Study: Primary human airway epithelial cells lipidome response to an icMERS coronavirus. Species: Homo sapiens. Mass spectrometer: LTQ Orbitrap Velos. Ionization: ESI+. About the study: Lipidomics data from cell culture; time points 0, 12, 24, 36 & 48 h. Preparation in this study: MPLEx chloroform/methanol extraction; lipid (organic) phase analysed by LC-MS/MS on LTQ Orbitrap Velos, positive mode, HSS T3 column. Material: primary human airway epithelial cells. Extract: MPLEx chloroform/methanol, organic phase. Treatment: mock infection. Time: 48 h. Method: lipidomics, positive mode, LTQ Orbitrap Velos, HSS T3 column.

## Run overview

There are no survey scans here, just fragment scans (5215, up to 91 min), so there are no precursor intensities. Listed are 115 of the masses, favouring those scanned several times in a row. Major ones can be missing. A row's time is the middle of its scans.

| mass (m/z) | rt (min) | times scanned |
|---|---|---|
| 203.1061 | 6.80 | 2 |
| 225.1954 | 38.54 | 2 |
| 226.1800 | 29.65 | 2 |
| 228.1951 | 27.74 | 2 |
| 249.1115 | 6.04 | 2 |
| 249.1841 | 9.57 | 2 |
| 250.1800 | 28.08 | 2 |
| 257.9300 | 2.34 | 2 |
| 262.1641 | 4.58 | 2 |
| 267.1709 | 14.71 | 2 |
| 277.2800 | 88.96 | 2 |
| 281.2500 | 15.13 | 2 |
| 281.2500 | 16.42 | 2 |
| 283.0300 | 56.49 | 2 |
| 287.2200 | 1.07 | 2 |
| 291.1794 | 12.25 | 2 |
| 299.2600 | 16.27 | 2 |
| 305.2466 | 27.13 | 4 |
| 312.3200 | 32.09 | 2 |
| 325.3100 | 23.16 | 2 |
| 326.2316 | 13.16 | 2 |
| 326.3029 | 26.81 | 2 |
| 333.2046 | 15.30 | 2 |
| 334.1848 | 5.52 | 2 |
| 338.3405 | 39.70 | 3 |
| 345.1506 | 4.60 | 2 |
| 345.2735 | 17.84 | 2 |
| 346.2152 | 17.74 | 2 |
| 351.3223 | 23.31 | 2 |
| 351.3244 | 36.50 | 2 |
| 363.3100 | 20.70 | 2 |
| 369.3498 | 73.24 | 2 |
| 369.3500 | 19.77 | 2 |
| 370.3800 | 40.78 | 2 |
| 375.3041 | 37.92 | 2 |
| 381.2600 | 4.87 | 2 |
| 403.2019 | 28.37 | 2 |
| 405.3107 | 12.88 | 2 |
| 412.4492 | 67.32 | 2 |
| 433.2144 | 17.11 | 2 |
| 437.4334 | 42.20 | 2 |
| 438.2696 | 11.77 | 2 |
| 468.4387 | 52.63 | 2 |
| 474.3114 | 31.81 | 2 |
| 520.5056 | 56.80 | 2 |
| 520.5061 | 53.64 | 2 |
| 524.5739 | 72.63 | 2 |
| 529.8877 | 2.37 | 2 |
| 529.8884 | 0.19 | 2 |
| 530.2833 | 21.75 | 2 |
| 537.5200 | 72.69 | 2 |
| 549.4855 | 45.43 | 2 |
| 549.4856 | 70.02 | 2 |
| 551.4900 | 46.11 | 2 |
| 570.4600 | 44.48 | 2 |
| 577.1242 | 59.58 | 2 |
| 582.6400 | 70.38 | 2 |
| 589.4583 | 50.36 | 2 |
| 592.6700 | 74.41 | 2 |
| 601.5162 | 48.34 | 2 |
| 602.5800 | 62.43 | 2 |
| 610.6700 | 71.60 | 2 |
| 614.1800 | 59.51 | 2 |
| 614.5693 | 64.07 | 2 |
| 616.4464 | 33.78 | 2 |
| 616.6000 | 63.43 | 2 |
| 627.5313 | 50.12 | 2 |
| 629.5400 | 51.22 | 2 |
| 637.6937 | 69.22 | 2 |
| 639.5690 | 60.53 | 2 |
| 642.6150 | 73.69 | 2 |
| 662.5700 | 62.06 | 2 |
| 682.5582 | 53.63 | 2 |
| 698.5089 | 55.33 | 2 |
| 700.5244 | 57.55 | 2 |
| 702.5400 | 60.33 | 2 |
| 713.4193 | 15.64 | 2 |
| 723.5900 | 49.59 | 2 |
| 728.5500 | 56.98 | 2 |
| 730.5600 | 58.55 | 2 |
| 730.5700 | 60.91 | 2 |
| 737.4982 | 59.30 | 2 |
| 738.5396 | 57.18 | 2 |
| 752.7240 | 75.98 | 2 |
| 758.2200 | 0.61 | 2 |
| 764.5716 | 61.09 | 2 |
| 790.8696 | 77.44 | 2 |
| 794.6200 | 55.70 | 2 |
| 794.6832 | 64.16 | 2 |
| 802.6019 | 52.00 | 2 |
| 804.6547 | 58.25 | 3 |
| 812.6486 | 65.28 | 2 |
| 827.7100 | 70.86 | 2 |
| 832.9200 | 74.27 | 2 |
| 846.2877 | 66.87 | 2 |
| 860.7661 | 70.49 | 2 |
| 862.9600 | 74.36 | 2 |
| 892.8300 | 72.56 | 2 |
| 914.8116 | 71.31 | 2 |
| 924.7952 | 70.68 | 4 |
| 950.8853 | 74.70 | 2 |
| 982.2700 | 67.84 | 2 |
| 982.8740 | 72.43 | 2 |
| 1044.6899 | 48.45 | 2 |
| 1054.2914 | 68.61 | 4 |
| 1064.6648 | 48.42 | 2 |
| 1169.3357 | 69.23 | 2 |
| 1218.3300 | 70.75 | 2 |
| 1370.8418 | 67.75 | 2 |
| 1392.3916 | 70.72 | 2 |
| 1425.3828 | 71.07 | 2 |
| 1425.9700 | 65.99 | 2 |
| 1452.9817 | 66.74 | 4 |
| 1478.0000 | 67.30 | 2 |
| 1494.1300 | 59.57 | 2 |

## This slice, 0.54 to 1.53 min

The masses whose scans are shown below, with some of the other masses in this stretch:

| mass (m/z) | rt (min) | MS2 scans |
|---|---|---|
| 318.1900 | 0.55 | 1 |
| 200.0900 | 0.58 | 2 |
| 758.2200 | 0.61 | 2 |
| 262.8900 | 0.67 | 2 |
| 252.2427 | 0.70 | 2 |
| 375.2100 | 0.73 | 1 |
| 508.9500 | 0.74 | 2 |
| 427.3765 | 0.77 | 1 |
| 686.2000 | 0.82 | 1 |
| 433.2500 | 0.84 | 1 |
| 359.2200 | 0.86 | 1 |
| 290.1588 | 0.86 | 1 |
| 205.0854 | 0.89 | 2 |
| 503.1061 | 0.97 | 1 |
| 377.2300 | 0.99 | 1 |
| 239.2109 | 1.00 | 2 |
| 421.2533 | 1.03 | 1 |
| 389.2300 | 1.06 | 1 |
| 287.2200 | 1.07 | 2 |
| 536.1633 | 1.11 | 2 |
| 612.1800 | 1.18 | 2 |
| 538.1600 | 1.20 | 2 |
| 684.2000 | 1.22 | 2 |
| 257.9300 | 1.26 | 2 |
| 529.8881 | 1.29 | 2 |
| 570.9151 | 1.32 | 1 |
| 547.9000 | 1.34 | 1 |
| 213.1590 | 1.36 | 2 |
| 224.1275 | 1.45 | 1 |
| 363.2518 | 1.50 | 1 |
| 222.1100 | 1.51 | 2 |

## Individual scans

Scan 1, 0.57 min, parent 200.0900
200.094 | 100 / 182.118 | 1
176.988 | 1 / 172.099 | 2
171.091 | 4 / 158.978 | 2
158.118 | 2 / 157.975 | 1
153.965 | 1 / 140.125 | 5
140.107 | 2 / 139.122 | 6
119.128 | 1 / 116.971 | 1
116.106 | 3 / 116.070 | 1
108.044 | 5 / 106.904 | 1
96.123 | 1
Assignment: Low-mass fragments fit 140.107 C8H14NO+, 119.128 C4H15N4+, 116.070 C5H10NO2+, 108.044 C6H6NO+.

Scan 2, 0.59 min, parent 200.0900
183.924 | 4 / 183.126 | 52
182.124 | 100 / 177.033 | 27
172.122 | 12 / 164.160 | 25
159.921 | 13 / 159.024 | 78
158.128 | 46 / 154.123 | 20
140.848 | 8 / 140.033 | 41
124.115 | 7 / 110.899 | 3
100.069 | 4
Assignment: Low-mass fragments fit 140.033 C6H6NO3+.

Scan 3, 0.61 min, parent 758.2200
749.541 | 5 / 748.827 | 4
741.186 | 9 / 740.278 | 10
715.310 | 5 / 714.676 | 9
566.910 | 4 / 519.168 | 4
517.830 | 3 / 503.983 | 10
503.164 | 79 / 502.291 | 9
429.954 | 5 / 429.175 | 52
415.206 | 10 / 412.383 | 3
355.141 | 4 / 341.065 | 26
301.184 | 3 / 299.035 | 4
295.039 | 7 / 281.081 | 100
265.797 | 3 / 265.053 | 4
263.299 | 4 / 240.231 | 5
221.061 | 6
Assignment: Reads as siloxane background ion. A better scan would help confirm this. (p = 0.93)

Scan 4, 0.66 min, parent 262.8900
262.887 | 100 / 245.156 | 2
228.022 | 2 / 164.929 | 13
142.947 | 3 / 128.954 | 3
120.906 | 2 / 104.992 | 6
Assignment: Reads as inorganic or metal-containing ion. (p = 0.80)

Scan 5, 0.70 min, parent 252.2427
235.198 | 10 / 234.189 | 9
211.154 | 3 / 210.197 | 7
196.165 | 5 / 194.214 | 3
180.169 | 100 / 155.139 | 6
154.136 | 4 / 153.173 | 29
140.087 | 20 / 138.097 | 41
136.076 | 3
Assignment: Ion formula probably C15H30N3+. A better scan would help confirm this. Some main peaks are unassigned, so the spectrum may be mixed.

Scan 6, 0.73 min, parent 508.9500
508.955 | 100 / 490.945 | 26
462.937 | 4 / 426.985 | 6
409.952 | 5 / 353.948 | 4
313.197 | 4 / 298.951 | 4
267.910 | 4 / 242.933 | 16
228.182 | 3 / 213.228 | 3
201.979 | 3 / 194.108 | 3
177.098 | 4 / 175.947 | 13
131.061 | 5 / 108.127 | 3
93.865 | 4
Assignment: Reads as inorganic or metal-containing ion. (p = 0.80)

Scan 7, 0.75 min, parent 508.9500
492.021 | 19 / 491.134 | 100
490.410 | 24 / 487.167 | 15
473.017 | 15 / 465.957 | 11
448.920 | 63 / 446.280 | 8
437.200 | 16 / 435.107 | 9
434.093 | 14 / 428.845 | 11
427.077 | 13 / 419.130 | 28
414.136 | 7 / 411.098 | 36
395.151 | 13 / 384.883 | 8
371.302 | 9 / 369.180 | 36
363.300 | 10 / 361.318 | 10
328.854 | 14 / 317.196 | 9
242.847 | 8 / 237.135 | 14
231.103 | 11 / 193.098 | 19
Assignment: Reads as inorganic or metal-containing ion. A better scan would help confirm this. (p = 0.78)

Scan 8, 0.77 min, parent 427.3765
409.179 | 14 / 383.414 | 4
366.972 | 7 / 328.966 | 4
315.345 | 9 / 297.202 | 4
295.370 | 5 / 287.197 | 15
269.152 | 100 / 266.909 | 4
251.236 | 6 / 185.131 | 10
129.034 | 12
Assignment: Ion formula probably C26H51O4+. Some main peaks are unassigned, so the spectrum may be mixed.

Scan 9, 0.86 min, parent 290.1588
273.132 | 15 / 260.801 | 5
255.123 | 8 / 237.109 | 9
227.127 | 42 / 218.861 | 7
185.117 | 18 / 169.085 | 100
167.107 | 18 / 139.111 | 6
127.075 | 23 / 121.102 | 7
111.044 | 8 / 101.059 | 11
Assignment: Composition C13H24NO6+; not identified further. (p = 0.99).
Peak assignments: 273.132: C13H21O6+ loss of NH3 | 255.123: C13H19O5+ loss of H2O + NH3 | 227.127: C12H19O4+ loss of CH5NO2 | 185.117: C10H17O3+ loss of C3H7NO3 | 169.085: C9H13O3+ loss of C4H11NO3 | 167.107: C10H15O2+ loss of C3H9NO4 | 139.111: C9H15O+ loss of C4H9NO5 | 127.075: C7H11O2+ loss of C6H13NO4 | 121.102: C9H13+ loss of C4H11NO6 | 111.044: C6H7O2+ loss of C7H17NO4 | 101.059: C5H9O2+ loss of C8H15NO4

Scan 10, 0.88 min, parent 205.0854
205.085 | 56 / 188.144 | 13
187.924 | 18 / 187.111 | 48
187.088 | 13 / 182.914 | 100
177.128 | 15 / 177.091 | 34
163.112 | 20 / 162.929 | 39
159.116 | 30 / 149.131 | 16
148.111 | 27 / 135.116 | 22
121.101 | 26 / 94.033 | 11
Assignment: Ion formula probably C12H13O3+. This spectrum alone may not be enough to confirm it.

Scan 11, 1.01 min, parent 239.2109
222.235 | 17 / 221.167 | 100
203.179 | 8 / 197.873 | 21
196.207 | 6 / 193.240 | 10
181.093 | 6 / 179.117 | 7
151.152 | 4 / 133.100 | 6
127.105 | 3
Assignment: Composition C14H27N2O+; not identified further. A better scan would help confirm this. Some main peaks are unassigned, so the spectrum may be mixed.

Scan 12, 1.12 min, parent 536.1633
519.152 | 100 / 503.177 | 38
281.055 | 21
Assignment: Reads as siloxane background ion. A better scan would help confirm this. (p = 0.93)

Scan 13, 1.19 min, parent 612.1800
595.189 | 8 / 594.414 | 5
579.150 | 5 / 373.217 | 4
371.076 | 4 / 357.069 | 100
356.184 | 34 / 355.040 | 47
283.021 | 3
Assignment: Reads as siloxane background ion. A better scan would help confirm this. (p = 0.93)

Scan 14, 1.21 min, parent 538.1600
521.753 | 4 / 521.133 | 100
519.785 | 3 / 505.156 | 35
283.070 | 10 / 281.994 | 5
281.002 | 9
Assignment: Losses from the precursor: NH3 to 521.133.

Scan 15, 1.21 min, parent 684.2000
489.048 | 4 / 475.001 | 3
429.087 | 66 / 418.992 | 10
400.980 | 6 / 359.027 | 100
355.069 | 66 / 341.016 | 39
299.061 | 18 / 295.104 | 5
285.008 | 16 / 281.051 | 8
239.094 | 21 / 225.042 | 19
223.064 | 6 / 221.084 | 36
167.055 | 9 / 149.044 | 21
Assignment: Reads as siloxane background ion. (p = 0.95)

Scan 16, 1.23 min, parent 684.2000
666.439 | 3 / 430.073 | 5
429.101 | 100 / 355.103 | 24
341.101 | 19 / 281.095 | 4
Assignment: Reads as siloxane background ion. A better scan would help confirm this. (p = 0.93)

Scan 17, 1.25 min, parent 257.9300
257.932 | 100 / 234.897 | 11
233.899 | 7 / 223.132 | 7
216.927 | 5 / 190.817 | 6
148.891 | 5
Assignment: Reads as inorganic or metal-containing ion. (p = 0.65)

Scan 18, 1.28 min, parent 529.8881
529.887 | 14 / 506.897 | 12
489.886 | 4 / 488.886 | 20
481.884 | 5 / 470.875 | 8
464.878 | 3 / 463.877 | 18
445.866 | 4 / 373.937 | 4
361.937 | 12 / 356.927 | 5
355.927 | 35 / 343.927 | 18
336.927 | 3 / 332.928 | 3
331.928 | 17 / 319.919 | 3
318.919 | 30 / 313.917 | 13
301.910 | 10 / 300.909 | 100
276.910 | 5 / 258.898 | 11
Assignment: Reads as inorganic or metal-containing ion. (p = 0.80)

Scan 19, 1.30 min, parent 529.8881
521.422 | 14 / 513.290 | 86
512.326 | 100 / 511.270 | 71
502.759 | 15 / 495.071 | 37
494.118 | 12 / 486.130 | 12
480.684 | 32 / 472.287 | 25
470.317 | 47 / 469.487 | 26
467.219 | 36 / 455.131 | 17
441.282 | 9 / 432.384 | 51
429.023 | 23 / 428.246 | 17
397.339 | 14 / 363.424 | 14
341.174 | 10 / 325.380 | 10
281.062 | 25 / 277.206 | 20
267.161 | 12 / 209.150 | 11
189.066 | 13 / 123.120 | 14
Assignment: Reads as inorganic or metal-containing ion. A better scan would help confirm this. (p = 0.78)

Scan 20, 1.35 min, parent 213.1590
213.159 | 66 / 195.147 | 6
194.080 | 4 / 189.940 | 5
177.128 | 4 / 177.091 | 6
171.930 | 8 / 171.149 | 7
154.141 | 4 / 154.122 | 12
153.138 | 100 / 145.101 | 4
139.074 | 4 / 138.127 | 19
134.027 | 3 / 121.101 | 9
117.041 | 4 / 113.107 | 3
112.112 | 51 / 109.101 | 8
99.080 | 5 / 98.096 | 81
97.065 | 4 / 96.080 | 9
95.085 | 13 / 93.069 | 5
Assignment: Composition C11H21N2O2+; not identified further. (p = 0.99).
Peak assignments: 213.159: C11H21N2O2+ precursor | 171.149: C9H19N2O+ loss of C2H2O | 154.122: C9H16NO+ loss of C2H5NO | 153.138: C9H17N2+ loss of C2H4O2 | 138.127: C9H16N+ loss of C2H5NO2 | 121.101: C9H13+ loss of C2H8N2O2 | 112.112: C7H14N+ loss of C4H7NO2 | 109.101: C8H13+ loss of C3H8N2O2 | 99.080: C6H11O+ loss of C5H10N2O | 98.096: C6H12N+ loss of C5H9NO2 | 97.065: C6H9O+ loss of C5H12N2O | 96.080: C6H10N+ loss of C5H11NO2 | 95.085: C7H11+ loss of C4H10N2O2 | 93.069: C7H9+ loss of C4H12N2O2

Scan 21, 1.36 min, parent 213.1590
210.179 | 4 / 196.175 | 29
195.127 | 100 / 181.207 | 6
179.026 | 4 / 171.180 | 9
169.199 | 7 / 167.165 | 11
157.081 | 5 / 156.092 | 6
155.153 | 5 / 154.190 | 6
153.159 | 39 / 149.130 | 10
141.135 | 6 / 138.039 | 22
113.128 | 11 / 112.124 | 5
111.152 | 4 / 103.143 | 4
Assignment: Composition C11H21N2O2+; not identified further. A better scan would help confirm this. Some main peaks are unassigned, so the spectrum may be mixed.

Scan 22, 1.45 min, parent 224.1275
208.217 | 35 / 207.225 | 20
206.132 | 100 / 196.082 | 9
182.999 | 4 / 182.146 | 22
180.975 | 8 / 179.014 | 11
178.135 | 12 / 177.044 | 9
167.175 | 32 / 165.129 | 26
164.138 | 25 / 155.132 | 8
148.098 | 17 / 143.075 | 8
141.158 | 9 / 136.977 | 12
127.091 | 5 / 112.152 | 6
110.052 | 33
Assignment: Composition C12H18NO3+; not identified further. A better scan would help confirm this. Some main peaks are unassigned, so the spectrum may be mixed.

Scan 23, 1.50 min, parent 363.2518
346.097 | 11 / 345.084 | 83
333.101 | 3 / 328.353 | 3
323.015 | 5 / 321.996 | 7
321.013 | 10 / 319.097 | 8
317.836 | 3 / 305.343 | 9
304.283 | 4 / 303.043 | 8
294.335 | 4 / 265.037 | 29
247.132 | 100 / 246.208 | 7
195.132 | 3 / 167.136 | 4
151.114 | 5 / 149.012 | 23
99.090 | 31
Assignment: Ion formula probably C22H35O4+. Some main peaks are unassigned, so the spectrum may be mixed.

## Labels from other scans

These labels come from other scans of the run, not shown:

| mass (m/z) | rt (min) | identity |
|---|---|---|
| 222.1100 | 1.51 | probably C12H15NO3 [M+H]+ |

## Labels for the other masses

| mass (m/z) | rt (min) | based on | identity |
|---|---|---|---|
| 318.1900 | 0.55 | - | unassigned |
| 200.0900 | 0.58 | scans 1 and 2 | unassigned |
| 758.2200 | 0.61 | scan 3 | probably a siloxane background ion |
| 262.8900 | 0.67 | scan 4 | probably an inorganic or metal-containing ion |
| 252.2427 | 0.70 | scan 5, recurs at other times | tentatively C15H30N3+ (the spectrum may be mixed) (perhaps background, or a peak's tail) |
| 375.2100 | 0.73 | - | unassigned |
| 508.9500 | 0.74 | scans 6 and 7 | probably an inorganic or metal-containing ion |
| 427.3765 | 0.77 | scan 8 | tentatively C26H51O4+ (the spectrum may be mixed) |
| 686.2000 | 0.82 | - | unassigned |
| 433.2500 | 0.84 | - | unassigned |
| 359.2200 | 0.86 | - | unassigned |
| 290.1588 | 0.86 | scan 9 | C13H24NO6+ |
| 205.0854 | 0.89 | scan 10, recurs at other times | tentatively C12H13O3+ (perhaps background, or a peak's tail) |
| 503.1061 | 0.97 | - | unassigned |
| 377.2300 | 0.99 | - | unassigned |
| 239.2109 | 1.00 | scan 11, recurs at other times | probably C14H27N2O+ (the spectrum may be mixed) (perhaps background, or a peak's tail) |
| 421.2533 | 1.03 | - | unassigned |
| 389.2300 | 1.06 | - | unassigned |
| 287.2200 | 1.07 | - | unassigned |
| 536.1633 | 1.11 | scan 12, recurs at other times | probably a siloxane background ion (perhaps background, or a peak's tail) |
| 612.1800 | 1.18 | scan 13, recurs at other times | probably a siloxane background ion (perhaps background, or a peak's tail) |
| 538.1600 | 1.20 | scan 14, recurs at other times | unassigned (perhaps background, or a peak's tail) |
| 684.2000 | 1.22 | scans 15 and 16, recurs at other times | probably a siloxane background ion (perhaps background, or a peak's tail) |
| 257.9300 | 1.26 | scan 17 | probably an inorganic or metal-containing ion |
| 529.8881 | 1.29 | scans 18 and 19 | probably an inorganic or metal-containing ion |
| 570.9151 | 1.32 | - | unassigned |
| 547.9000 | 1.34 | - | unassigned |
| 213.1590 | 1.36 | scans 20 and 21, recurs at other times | C11H21N2O2+ (perhaps background, or a peak's tail) |
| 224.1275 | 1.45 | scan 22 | probably C12H18NO3+ (the spectrum may be mixed) |
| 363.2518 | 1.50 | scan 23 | tentatively C22H35O4+ (the spectrum may be mixed) |